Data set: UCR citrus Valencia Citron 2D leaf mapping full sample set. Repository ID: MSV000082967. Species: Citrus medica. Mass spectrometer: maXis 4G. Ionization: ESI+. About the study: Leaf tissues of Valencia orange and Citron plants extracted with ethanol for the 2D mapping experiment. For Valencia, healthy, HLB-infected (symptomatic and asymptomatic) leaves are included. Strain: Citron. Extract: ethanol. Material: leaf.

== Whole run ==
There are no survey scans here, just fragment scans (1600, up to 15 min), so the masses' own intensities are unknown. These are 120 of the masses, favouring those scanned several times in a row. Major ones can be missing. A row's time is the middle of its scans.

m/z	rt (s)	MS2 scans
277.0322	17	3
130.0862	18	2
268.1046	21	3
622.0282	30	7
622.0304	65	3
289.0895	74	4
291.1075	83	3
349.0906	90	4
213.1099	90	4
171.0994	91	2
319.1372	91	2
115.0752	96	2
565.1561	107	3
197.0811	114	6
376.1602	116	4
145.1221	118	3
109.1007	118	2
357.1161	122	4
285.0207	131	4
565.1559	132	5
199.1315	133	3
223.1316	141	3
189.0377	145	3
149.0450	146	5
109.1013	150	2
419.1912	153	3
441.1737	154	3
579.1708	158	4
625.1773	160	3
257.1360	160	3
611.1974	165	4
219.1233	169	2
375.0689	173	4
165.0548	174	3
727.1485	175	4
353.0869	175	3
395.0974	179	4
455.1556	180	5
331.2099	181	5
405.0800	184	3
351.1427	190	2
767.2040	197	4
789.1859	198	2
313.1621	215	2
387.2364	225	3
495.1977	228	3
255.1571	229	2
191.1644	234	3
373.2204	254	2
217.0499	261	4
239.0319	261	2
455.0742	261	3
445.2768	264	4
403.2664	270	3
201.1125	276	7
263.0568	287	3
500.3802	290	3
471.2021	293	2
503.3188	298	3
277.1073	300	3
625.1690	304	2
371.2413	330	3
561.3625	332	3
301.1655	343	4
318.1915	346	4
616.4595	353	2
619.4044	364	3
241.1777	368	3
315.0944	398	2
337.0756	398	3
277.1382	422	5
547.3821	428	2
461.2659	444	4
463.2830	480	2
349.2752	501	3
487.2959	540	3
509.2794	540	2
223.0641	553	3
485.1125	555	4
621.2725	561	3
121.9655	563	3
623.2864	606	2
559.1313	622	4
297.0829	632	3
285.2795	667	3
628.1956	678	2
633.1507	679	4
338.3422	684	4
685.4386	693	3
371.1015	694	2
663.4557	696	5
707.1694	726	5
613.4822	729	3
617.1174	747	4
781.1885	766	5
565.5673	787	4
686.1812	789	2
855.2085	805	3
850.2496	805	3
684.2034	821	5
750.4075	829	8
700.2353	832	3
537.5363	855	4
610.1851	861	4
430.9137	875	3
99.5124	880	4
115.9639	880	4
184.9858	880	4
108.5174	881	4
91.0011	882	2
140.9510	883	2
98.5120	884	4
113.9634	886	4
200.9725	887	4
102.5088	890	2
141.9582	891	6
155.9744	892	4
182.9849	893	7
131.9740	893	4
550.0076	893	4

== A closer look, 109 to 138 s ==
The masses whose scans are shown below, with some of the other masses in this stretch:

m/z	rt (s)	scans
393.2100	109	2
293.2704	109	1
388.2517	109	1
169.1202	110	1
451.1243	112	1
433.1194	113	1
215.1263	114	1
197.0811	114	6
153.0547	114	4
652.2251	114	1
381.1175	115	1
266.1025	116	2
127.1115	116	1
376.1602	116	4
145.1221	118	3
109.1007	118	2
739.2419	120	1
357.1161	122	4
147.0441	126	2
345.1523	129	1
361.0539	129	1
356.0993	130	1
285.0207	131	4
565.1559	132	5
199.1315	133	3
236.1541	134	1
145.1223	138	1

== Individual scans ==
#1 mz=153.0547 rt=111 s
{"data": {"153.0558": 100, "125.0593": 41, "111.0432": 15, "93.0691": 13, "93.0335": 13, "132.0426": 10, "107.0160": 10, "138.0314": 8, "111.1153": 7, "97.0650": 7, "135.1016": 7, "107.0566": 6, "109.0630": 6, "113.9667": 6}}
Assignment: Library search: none. Formula candidates: C8H9O3+ 0.91. Top candidate: [M+H]+ of C8H8O3. Under C8H9O3+: fragments: 125.0593 C7H9O2+, 111.0432 C6H7O2+, 97.0650 C6H9O+, 93.0335 C6H5O+. Mass differences fit CO to 125.0593, C2H2O to 111.0432, C2H4O2 to 93.0335.

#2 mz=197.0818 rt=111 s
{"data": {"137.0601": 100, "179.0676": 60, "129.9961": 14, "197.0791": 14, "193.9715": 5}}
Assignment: Likely formula C10H12O4 ([M+H]+, ion C10H13O4+).
Structure candidates for C10H12O4 [M+H]+, most likely first:
4Hydroxy3MEthoxyPhenylPropionic acid, COc1cc(CCC(=O)O)ccc1O (30%)
not listed (70%)
Peak assignments:
197.0791 C10H13O4+ precursor
137.0601 C8H9O2+ (loss of C2H4O2)

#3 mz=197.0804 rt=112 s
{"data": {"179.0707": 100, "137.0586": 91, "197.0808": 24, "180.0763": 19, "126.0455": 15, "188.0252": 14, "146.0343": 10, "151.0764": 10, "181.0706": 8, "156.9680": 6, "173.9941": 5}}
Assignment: Composition C10H13O4+; not identified further.
Peak assignments:
197.0808 C10H13O4+ precursor
179.0707 C10H11O3+ (loss of H2O)
137.0586 C8H9O2+ (loss of C2H4O2)

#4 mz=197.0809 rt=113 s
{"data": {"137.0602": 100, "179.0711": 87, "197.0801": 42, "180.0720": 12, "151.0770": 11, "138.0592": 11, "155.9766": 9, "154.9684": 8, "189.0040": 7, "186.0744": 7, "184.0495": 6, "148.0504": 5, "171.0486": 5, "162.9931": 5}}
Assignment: Likely formula C10H12O4 ([M+H]+, ion C10H13O4+). A better scan would help confirm this.
Structure candidates for C10H12O4 [M+H]+, most likely first:
4Hydroxy3MEthoxyPhenylPropionic acid, COc1cc(CCC(=O)O)ccc1O (24%)
not listed (76%)
Peak assignments:
197.0801 C10H13O4+ precursor
179.0711 C10H11O3+ (loss of H2O)
137.0602 C8H9O2+ (loss of C2H4O2)

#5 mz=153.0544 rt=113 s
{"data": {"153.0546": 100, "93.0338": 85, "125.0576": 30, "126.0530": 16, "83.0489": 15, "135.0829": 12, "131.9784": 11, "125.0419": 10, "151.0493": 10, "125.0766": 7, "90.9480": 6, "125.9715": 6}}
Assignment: Likely formula C8H8O3 ([M+H]+, ion C8H9O3+).
Structure candidates for C8H8O3 [M+H]+, most likely first:
methyl 3-formylcyclopenta-2,4-diene-1-carboxylate, COC(=O)C1C=CC(C=O)=C1 (17%)
3-Methoxy-2,5-toluquinone, COC1=CC(=O)C=C(C)C1=O (4%)
methyl 4-oxobicyclo[3.1.0]hex-2-ene-1-carboxylate, COC(=O)C12C=CC(=O)C1C2 (3%)
not listed (76%)
Peak assignments:
93.0338 C6H5O+ (loss of C2H4O2)
83.0489 C5H7O+ (loss of C3H2O2)

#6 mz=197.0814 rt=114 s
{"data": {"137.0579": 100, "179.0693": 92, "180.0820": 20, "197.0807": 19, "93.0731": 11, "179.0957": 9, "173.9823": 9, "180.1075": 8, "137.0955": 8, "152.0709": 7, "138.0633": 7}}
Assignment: Likely formula C10H12O4 ([M+H]+, ion C10H13O4+).
Structure candidates for C10H12O4 [M+H]+, most likely first:
4Hydroxy3MEthoxyPhenylPropionic acid, COc1cc(CCC(=O)O)ccc1O (29%)
COc1ccc(CCC(=O)O)cc1O (7%)
not listed (64%)
Peak assignments:
197.0807 C10H13O4+ precursor
179.0693 C10H11O3+ (loss of H2O)
137.0579 C8H9O2+ (loss of C2H4O2)

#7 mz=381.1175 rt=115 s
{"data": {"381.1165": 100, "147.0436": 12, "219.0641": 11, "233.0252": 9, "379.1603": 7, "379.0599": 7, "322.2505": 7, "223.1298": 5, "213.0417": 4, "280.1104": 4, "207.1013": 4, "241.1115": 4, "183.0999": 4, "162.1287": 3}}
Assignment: Ion formula probably C16H22NaO9+. A better scan would help confirm this.

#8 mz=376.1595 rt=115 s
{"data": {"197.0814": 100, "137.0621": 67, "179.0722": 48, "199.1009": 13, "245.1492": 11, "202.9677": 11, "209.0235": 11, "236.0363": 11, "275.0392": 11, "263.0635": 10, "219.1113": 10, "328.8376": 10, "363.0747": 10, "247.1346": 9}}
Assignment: Composition C16H26NO9+; not identified further.
Peak assignments:
275.0392 C10H11O9+
197.0814 C10H13O4+

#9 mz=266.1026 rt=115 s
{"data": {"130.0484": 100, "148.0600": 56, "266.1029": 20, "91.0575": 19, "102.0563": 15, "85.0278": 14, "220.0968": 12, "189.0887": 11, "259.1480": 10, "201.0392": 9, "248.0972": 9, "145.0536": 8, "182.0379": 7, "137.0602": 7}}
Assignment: Likely formula C13H15NO5 ([M+H]+, ion C13H16NO5+). Likely class: Carboxylic acids and derivatives.
Structure candidates for C13H15NO5 [M+H]+, most likely first:
N-Phenylacetylglutamic acid, O=C(O)CCC(NC(=O)Cc1ccccc1)C(=O)O (22%)
not listed (78%)
Peak assignments:
266.1029 C13H16NO5+ precursor
220.0968 C12H14NO3+ (loss of CH2O2)
148.0600 C5H10NO4+
137.0602 C8H9O2+
130.0484 C5H8NO3+
85.0278 C4H5O2+

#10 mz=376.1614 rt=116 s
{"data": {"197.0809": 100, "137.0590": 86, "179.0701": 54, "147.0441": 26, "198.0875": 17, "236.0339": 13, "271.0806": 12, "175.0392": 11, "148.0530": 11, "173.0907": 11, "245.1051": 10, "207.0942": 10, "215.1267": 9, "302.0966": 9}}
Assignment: Likely formula C16H22O9 ([M+NH4]+, ion C16H26NO9+).
Structure candidates for C16H22O9 [M+NH4]+, most likely first:
COc1ccc(CCC(=O)O)c(OC2OC(CO)C(O)C(O)C2O)c1 (12%)
COc1cc(CCC(=O)O)ccc1OC1OC(CO)C(O)C(O)C1O (4%)
not listed (84%)
Peak assignments:
271.0806 C12H15O7+
215.1267 C11H19O4+
197.0809 C10H13O4+
179.0701 C10H11O3+
175.0392 C10H7O3+
147.0441 C9H7O2+
137.0590 C8H9O2+

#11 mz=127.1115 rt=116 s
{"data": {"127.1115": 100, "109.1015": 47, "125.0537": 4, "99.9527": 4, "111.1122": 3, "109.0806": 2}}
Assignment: Likely formula C8H14O ([M+H]+, ion C8H15O+).
Peak assignments:
127.1115 C8H15O+ precursor
109.1015 C8H13+ (loss of H2O)

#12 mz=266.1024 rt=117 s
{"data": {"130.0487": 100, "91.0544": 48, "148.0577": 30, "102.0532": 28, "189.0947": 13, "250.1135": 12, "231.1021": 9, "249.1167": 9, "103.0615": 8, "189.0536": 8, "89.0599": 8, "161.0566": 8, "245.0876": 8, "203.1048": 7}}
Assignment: Likely formula C13H15NO5 ([M+H]+, ion C13H16NO5+). A better scan would help confirm this.
Structure candidates for C13H15NO5 [M+H]+, most likely first:
N-Phenylacetylglutamic acid, O=C(O)CCC(NC(=O)Cc1ccccc1)C(=O)O (19%)
not listed (81%)
Peak assignments:
189.0536 C11H9O3+ (loss of C2H7NO2)
130.0487 C5H8NO3+
91.0544 C7H7+
89.0599 C4H9O2+

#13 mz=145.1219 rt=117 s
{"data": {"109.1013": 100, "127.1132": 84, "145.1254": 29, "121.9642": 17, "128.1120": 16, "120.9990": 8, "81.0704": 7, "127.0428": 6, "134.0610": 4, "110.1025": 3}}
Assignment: Composition C8H17O2+; not identified further. A better scan would help confirm this.

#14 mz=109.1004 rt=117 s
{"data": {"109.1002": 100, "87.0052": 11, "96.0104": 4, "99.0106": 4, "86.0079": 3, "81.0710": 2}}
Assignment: Composition C8H13+; not identified further. A better scan would help confirm this.

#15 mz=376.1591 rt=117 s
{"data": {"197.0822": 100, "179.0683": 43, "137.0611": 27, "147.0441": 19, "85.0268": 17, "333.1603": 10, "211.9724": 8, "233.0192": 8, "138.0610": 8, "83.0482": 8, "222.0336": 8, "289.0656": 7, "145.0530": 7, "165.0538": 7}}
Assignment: Composition C16H26NO9+; not identified further.
Peak assignments:
179.0683 C10H11O3+
165.0538 C9H9O3+
147.0441 C9H7O2+
85.0268 C4H5O2+
83.0482 C5H7O+

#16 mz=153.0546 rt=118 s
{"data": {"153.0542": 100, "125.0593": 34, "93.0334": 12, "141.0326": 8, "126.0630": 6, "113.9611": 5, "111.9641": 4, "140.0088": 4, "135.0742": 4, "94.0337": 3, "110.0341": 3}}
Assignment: Likely formula C8H8O3 ([M+H]+, ion C8H9O3+).
Structure candidates for C8H8O3 [M+H]+, most likely first:
5-methoxy-4-oxocyclohexa-1,5-diene-1-carbaldehyde, COC1=CC(C=O)=CCC1=O (20%)
4-Methoxytoluchinon, COC1=CC=C(C)C(=O)C1=O (9%)
Vanillin, COc1cc(C=O)ccc1O (8%)
not listed (63%)
Peak assignments:
153.0542 C8H9O3+ precursor
125.0593 C7H9O2+ (loss of CO)
93.0334 C6H5O+ (loss of C2H4O2)

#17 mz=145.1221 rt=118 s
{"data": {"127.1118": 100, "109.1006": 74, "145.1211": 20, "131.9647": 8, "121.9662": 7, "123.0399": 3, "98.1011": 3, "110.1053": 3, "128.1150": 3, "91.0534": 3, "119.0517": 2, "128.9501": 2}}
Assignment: Likely formula C8H16O2 ([M+H]+, ion C8H17O2+).
Structure candidates for C8H16O2 [M+H]+, most likely first:
Tetrahydro-2,5-dimethyl-2H-pyranmethanol, CC1CCC(C)(CO)OC1 (13%)
not listed (87%)
Peak assignments:
145.1211 C8H17O2+ precursor
127.1118 C8H15O+ (loss of H2O)
109.1006 C8H13+ (loss of 2 H2O)

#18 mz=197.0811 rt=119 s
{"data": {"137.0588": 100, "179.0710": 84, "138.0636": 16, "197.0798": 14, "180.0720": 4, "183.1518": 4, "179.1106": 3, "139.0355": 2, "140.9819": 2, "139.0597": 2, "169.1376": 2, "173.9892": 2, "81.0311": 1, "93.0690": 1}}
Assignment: Likely formula C10H12O4 ([M+H]+, ion C10H13O4+).
Structure candidates for C10H12O4 [M+H]+, most likely first:
4Hydroxy3MEthoxyPhenylPropionic acid, COc1cc(CCC(=O)O)ccc1O (30%)
COc1ccc(CCC(=O)O)cc1O (7%)
not listed (63%)
Peak assignments:
197.0798 C10H13O4+ precursor
179.0710 C10H11O3+ (loss of H2O)
137.0588 C8H9O2+ (loss of C2H4O2)

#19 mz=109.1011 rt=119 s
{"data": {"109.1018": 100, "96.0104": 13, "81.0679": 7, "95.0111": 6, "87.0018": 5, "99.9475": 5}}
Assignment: Ion formula probably C8H13+.

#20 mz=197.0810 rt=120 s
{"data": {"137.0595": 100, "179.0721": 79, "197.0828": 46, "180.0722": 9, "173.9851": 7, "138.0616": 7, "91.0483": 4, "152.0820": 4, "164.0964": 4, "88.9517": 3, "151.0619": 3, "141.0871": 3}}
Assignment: Likely formula C10H12O4 ([M+H]+, ion C10H13O4+). A better scan would help confirm this.
Structure candidates for C10H12O4 [M+H]+, most likely first:
Xanthoxylin, COc1cc(O)c(C(C)=O)c(OC)c1 (12%)
4-acetyl-3,5-dihydroxy-6,6-dimethylcyclohexa-2,4-dien-1-one, CC(=O)C1=C(O)C(C)(C)C(=O)C=C1O (5%)
2-acetyl-2,3,4,5-tetrahydrooxonine-6,9-dione, CC(=O)C1CCCC(=O)C=CC(=O)O1 (4%)
not listed (79%)
Peak assignments:
137.0595 C8H9O2+ (loss of C2H4O2)

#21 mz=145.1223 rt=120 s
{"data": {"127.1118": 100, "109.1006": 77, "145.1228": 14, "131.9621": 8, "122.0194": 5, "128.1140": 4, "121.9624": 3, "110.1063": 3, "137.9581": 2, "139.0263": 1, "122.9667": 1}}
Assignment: Likely formula C8H16O2 ([M+H]+, ion C8H17O2+).
Structure candidates for C8H16O2 [M+H]+, most likely first:
Tetrahydro-2,5-dimethyl-2H-pyranmethanol, CC1CCC(C)(CO)OC1 (13%)
not listed (87%)
Peak assignments:
145.1228 C8H17O2+ precursor
127.1118 C8H15O+ (loss of H2O)
109.1006 C8H13+ (loss of 2 H2O)

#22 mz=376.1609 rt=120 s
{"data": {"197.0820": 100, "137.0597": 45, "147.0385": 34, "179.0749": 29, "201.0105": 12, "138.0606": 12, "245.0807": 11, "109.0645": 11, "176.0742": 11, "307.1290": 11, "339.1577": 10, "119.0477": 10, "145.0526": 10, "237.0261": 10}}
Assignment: Likely formula C16H22O9 ([M+NH4]+, ion C16H26NO9+).
Peak assignments:
245.0807 C14H13O4+
197.0820 C10H13O4+
137.0597 C8H9O2+
119.0477 C8H7O+
109.0645 C7H9O+

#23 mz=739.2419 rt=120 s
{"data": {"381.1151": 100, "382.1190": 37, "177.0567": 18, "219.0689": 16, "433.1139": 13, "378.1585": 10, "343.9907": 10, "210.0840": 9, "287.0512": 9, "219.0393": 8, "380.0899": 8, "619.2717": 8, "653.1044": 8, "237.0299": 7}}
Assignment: Appears at about the same time as scan 10, and together they fit one molecule, C16H22O9, as [M+NH4]+ there and [2M+Na]+ here. The ion is then C32H44NaO18+.
Peak assignments:
287.0512 C13H12NaO6+
219.0393 C13H8NaO2+

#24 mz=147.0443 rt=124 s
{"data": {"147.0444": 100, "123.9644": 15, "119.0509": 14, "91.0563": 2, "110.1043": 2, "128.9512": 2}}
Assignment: Composition C9H7O2+; not identified further.

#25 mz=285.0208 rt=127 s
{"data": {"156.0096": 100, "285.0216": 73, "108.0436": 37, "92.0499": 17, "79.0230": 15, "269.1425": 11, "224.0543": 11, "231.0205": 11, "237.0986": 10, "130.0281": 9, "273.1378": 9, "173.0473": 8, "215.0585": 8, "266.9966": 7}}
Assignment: Likely Sulfachloropyridazine, Nc1ccc(S(=O)(=O)Nc2ccc(Cl)nn2)cc1 (C10H9ClN4O2S, [M+H]+). Likely class: Benzene and substituted derivatives.
Structure candidates for C10H9ClN4O2S [M+H]+, most likely first:
Sulfachloropyridazine, Nc1ccc(S(=O)(=O)Nc2ccc(Cl)nn2)cc1 (85%)
Sulfaclozine, Nc1ccc(S(=O)(=O)Nc2cncc(Cl)n2)cc1 (4%)
not listed (11%)
Peak assignments:
285.0216 C10H10ClN4O2S+ precursor
108.0436 C6H6NO+
92.0499 C6H6N+ (*c1ccc(N)cc1)

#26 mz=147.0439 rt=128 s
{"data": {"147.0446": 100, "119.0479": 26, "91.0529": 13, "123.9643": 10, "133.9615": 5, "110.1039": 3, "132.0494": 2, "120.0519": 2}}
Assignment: Composition C9H7O2+; not identified further. A better scan would help confirm this.
Peak assignments:
147.0446 C9H7O2+ precursor
119.0479 C8H7O+ (loss of CO)
91.0529 C7H7+ (loss of C2O2)

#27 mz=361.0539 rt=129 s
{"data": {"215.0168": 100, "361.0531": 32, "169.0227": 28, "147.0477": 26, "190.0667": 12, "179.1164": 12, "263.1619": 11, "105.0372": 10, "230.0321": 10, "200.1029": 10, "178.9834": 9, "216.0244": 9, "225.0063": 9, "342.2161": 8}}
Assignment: Likely formula C15H14O9 ([M+Na]+, ion C15H14NaO9+). A better scan would help confirm this.
Structure candidates for C15H14O9 [M+Na]+, most likely first:
2-O-acetyl-trans-coutaric acid, CC(=O)OC(C(=O)O)C(OC(=O)C=Cc1ccc(O)cc1)C(=O)O (8%)
O=C(O)CC(C(=O)O)C(OC(=O)C=Cc1ccc(O)cc1)C(=O)O (5%)
O=C(O)CC(CC(=O)O)(OC(=O)C=Cc1ccc(O)cc1)C(=O)O (in silico) (3%)
not listed (84%)

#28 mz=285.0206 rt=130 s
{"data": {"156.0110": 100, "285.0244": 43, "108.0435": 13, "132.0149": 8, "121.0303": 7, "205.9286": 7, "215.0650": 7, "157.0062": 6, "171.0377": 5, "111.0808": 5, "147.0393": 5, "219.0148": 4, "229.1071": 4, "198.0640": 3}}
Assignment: [M+H]+ of C10H9ClN4O2S; probably Sulfachloropyridazine, Nc1ccc(S(=O)(=O)Nc2ccc(Cl)nn2)cc1 or a near isomer. Likely class: Benzene and substituted derivatives.
Peak assignments:
157.0062 C5H5N2O2S+
156.0110 C6H6NO2S+
108.0435 C6H6NO+

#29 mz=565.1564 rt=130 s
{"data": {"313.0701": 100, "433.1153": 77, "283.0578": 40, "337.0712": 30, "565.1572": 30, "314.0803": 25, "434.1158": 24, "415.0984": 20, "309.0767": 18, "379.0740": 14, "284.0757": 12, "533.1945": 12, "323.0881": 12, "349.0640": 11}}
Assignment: Likely formula C26H28O14 ([M+H]+, ion C26H29O14+).
Structure candidates for C26H28O14 [M+H]+, most likely first:
Isovitexin 2''-O-arabinoside, O=c1cc(-c2ccc(O)cc2)oc2cc(O)c(C3OC(CO)C(O)C(O)C3OC3OCC(O)C(O)C3O)c(O)c12 (10%)
O=c1cc(-c2ccc(O)cc2)oc2c(C3OC(CO)C(O)C(O)C3OC3OCC(O)C(O)C3O)c(O)cc(O)c12 (6%)
O=c1cc(-c2ccc(O)cc2)oc2c(C3OC(CO)C(O)C(O)C3OC3OC(CO)C(O)C3O)c(O)cc(O)c12 (4%)
not listed (80%)
Peak assignments:
565.1572 C26H29O14+ precursor
433.1153 C21H21O10+
415.0984 C21H19O9+
337.0712 C19H13O6+
323.0881 C19H15O5+
313.0701 C17H13O6+
309.0767 C18H13O5+
283.0578 C16H11O5+

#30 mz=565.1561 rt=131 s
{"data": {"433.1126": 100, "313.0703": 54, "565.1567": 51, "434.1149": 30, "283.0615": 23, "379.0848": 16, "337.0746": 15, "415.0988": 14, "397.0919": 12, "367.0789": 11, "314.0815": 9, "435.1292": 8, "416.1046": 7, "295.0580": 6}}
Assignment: Likely formula C26H28O14 ([M+H]+, ion C26H29O14+).
Structure candidates for C26H28O14 [M+H]+, most likely first:
Isovitexin 2''-O-arabinoside, O=c1cc(-c2ccc(O)cc2)oc2cc(O)c(C3OC(CO)C(O)C(O)C3OC3OCC(O)C(O)C3O)c(O)c12 (10%)
O=c1cc(-c2ccc(O)cc2)oc2c(C3OC(CO)C(O)C(O)C3OC3OCC(O)C(O)C3O)c(O)cc(O)c12 (6%)
O=c1cc(-c2ccc(O)cc2)oc2c(C3OC(CO)C(O)C(O)C3OC3OC(CO)C(O)C3O)c(O)cc(O)c12 (4%)
not listed (80%)
Peak assignments:
565.1567 C26H29O14+ precursor
435.1292 C21H23O10+
433.1126 C21H21O10+
415.0988 C21H19O9+
397.0919 C21H17O8+
379.0848 C14H19O12+
367.0789 C20H15O7+
337.0746 C12H17O11+
313.0703 C17H13O6+
295.0580 C17H11O5+
283.0615 C16H11O5+

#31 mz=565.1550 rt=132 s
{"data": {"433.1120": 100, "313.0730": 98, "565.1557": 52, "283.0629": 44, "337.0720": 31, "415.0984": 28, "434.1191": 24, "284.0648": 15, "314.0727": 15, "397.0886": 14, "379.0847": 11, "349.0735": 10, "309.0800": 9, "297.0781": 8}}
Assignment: Likely formula C26H28O14 ([M+H]+, ion C26H29O14+). Likely class: Flavonoids.
Structure candidates for C26H28O14 [M+H]+, most likely first:
Isovitexin 2''-O-arabinoside, O=c1cc(-c2ccc(O)cc2)oc2cc(O)c(C3OC(CO)C(O)C(O)C3OC3OCC(O)C(O)C3O)c(O)c12 (10%)
O=c1cc(-c2ccc(O)cc2)oc2c(C3OC(CO)C(O)C(O)C3OC3OCC(O)C(O)C3O)c(O)cc(O)c12 (6%)
O=c1cc(-c2ccc(O)cc2)oc2c(C3OC(CO)C(O)C(O)C3OC3OC(CO)C(O)C3O)c(O)cc(O)c12 (4%)
not listed (80%)
Peak assignments:
565.1557 C26H29O14+ precursor
433.1120 C21H21O10+
415.0984 C21H19O9+
397.0886 C21H17O8+
379.0847 C14H19O12+
349.0735 C13H17O11+
337.0720 C19H13O6+
313.0730 C10H17O11+
309.0800 C11H17O10+
283.0629 C9H15O10+

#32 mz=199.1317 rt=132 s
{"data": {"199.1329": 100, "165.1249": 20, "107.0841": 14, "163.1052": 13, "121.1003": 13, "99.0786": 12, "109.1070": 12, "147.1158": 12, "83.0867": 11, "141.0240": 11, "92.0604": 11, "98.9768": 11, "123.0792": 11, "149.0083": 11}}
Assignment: Ion formula probably C11H19O3+. This spectrum alone may not be enough to confirm it.

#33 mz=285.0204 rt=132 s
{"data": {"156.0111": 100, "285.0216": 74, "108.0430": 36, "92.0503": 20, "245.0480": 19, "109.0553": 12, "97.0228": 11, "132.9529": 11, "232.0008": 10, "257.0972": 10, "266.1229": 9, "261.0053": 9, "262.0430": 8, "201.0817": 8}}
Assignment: [M+H]+ of C10H9ClN4O2S; best candidate, uncertain: Sulfachloropyridazine, Nc1ccc(S(=O)(=O)Nc2ccc(Cl)nn2)cc1.
Structure candidates for C10H9ClN4O2S [M+H]+, most likely first:
Sulfachloropyridazine, Nc1ccc(S(=O)(=O)Nc2ccc(Cl)nn2)cc1 (58%)
Sulfaclozine, Nc1ccc(S(=O)(=O)Nc2cncc(Cl)n2)cc1 (26%)
not listed (16%)
Peak assignments:
285.0216 C10H10ClN4O2S+ precursor
156.0111 C6H6NO2S+
92.0503 C6H6N+

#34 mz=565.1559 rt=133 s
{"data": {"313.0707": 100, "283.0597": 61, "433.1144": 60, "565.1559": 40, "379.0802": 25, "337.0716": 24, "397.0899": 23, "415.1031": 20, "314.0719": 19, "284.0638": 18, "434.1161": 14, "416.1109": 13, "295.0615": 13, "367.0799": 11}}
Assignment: Likely formula C26H28O14 ([M+H]+, ion C26H29O14+).
Structure candidates for C26H28O14 [M+H]+, most likely first:
O=c1cc(-c2ccc(O)cc2)oc2c(C3OC(CO)C(O)C(O)C3OC3OCC(O)C(O)C3O)c(O)cc(O)c12 (33%)
Isovitexin 2''-O-arabinoside, O=c1cc(-c2ccc(O)cc2)oc2cc(O)c(C3OC(CO)C(O)C(O)C3OC3OCC(O)C(O)C3O)c(O)c12 (13%)
not listed (54%)
Peak assignments:
565.1559 C26H29O14+ precursor
433.1144 C21H21O10+
415.1031 C21H19O9+
397.0899 C21H17O8+
367.0799 C20H15O7+
337.0716 C19H13O6+
313.0707 C17H13O6+
295.0615 C17H11O5+
283.0597 C16H11O5+

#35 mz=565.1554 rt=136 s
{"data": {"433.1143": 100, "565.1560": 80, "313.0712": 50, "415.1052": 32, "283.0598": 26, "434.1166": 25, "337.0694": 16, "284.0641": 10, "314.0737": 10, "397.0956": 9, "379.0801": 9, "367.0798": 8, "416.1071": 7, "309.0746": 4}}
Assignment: Likely formula C26H28O14 ([M+H]+, ion C26H29O14+). Likely class: Flavonoids.
Structure candidates for C26H28O14 [M+H]+, most likely first:
Isovitexin 2''-O-arabinoside, O=c1cc(-c2ccc(O)cc2)oc2cc(O)c(C3OC(CO)C(O)C(O)C3OC3OCC(O)C(O)C3O)c(O)c12 (10%)
O=c1cc(-c2ccc(O)cc2)oc2c(C3OC(CO)C(O)C(O)C3OC3OCC(O)C(O)C3O)c(O)cc(O)c12 (6%)
O=c1cc(-c2ccc(O)cc2)oc2c(C3OC(CO)C(O)C(O)C3OC3OC(CO)C(O)C3O)c(O)cc(O)c12 (4%)
not listed (80%)
Peak assignments:
565.1560 C26H29O14+ precursor
433.1143 C21H21O10+
415.1052 C14H23O14+
397.0956 C14H21O13+
367.0798 C20H15O7+
337.0694 C19H13O6+
313.0712 C17H13O6+
309.0746 C18H13O5+
283.0598 C16H11O5+

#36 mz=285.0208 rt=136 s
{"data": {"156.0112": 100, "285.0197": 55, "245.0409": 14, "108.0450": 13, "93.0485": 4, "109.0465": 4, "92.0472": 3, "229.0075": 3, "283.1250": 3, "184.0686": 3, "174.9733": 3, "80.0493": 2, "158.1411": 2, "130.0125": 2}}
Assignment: [M+H]+ of C10H9ClN4O2S; probably Sulfaclozine, Nc1ccc(S(=O)(=O)Nc2cncc(Cl)n2)cc1 or a near isomer. Likely class: Benzene and substituted derivatives.
Peak assignments:
285.0197 C10H10ClN4O2S+ precursor
156.0112 C6H6NO2S+
108.0450 C6H6NO+

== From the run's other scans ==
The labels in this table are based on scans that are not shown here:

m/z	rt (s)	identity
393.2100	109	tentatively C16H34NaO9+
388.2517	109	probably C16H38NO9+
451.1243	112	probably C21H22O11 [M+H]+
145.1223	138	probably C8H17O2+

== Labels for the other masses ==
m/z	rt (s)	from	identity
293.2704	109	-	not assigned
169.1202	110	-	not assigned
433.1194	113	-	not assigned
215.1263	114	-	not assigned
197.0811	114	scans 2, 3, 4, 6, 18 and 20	probably C10H12O4 [M+H]+
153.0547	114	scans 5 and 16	probably C8H8O3 [M+H]+
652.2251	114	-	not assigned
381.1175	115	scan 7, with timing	probably [M+Na]+ of the molecule that gives 376.1602 (C16H22O9)
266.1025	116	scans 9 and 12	probably C13H15NO5 [M+H]+
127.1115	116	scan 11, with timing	probably [M+H-H2O]+ of the molecule that gives 145.1221 (C8H16O2)
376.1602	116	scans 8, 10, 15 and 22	probably C16H22O9 [M+NH4]+
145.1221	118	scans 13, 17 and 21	probably C8H16O2 [M+H]+
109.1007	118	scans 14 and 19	probably C8H13+
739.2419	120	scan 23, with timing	probably [2M+Na]+ of the molecule that gives 376.1602 (C16H22O9)
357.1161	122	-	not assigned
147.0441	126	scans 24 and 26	probably C9H7O2+
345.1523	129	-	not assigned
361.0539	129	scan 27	probably C15H14O9 [M+Na]+
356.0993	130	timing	probably [M+NH4]+ of the molecule that gives 361.0539 (C15H14O9)
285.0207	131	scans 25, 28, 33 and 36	likely Sulfachloropyridazine, C10H9ClN4O2S [M+H]+, often an added standard
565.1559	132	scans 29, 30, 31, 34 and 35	probably C26H28O14 [M+H]+
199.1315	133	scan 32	tentatively C11H19O3+
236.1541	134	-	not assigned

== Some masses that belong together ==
- At 116 s, 3 masses probably come from one molecule, C16H22O9: 376.1602 [M+NH4]+, 381.1175 [M+Na]+ and 739.2419 [2M+Na]+.
- At 118 s, 2 masses probably come from one molecule, C8H16O2: 145.1221 [M+H]+ and 127.1115 [M+H-H2O]+.
- At 129 s, 2 masses probably come from one molecule, C15H14O9: 361.0539 [M+Na]+ and 356.0993 [M+NH4]+.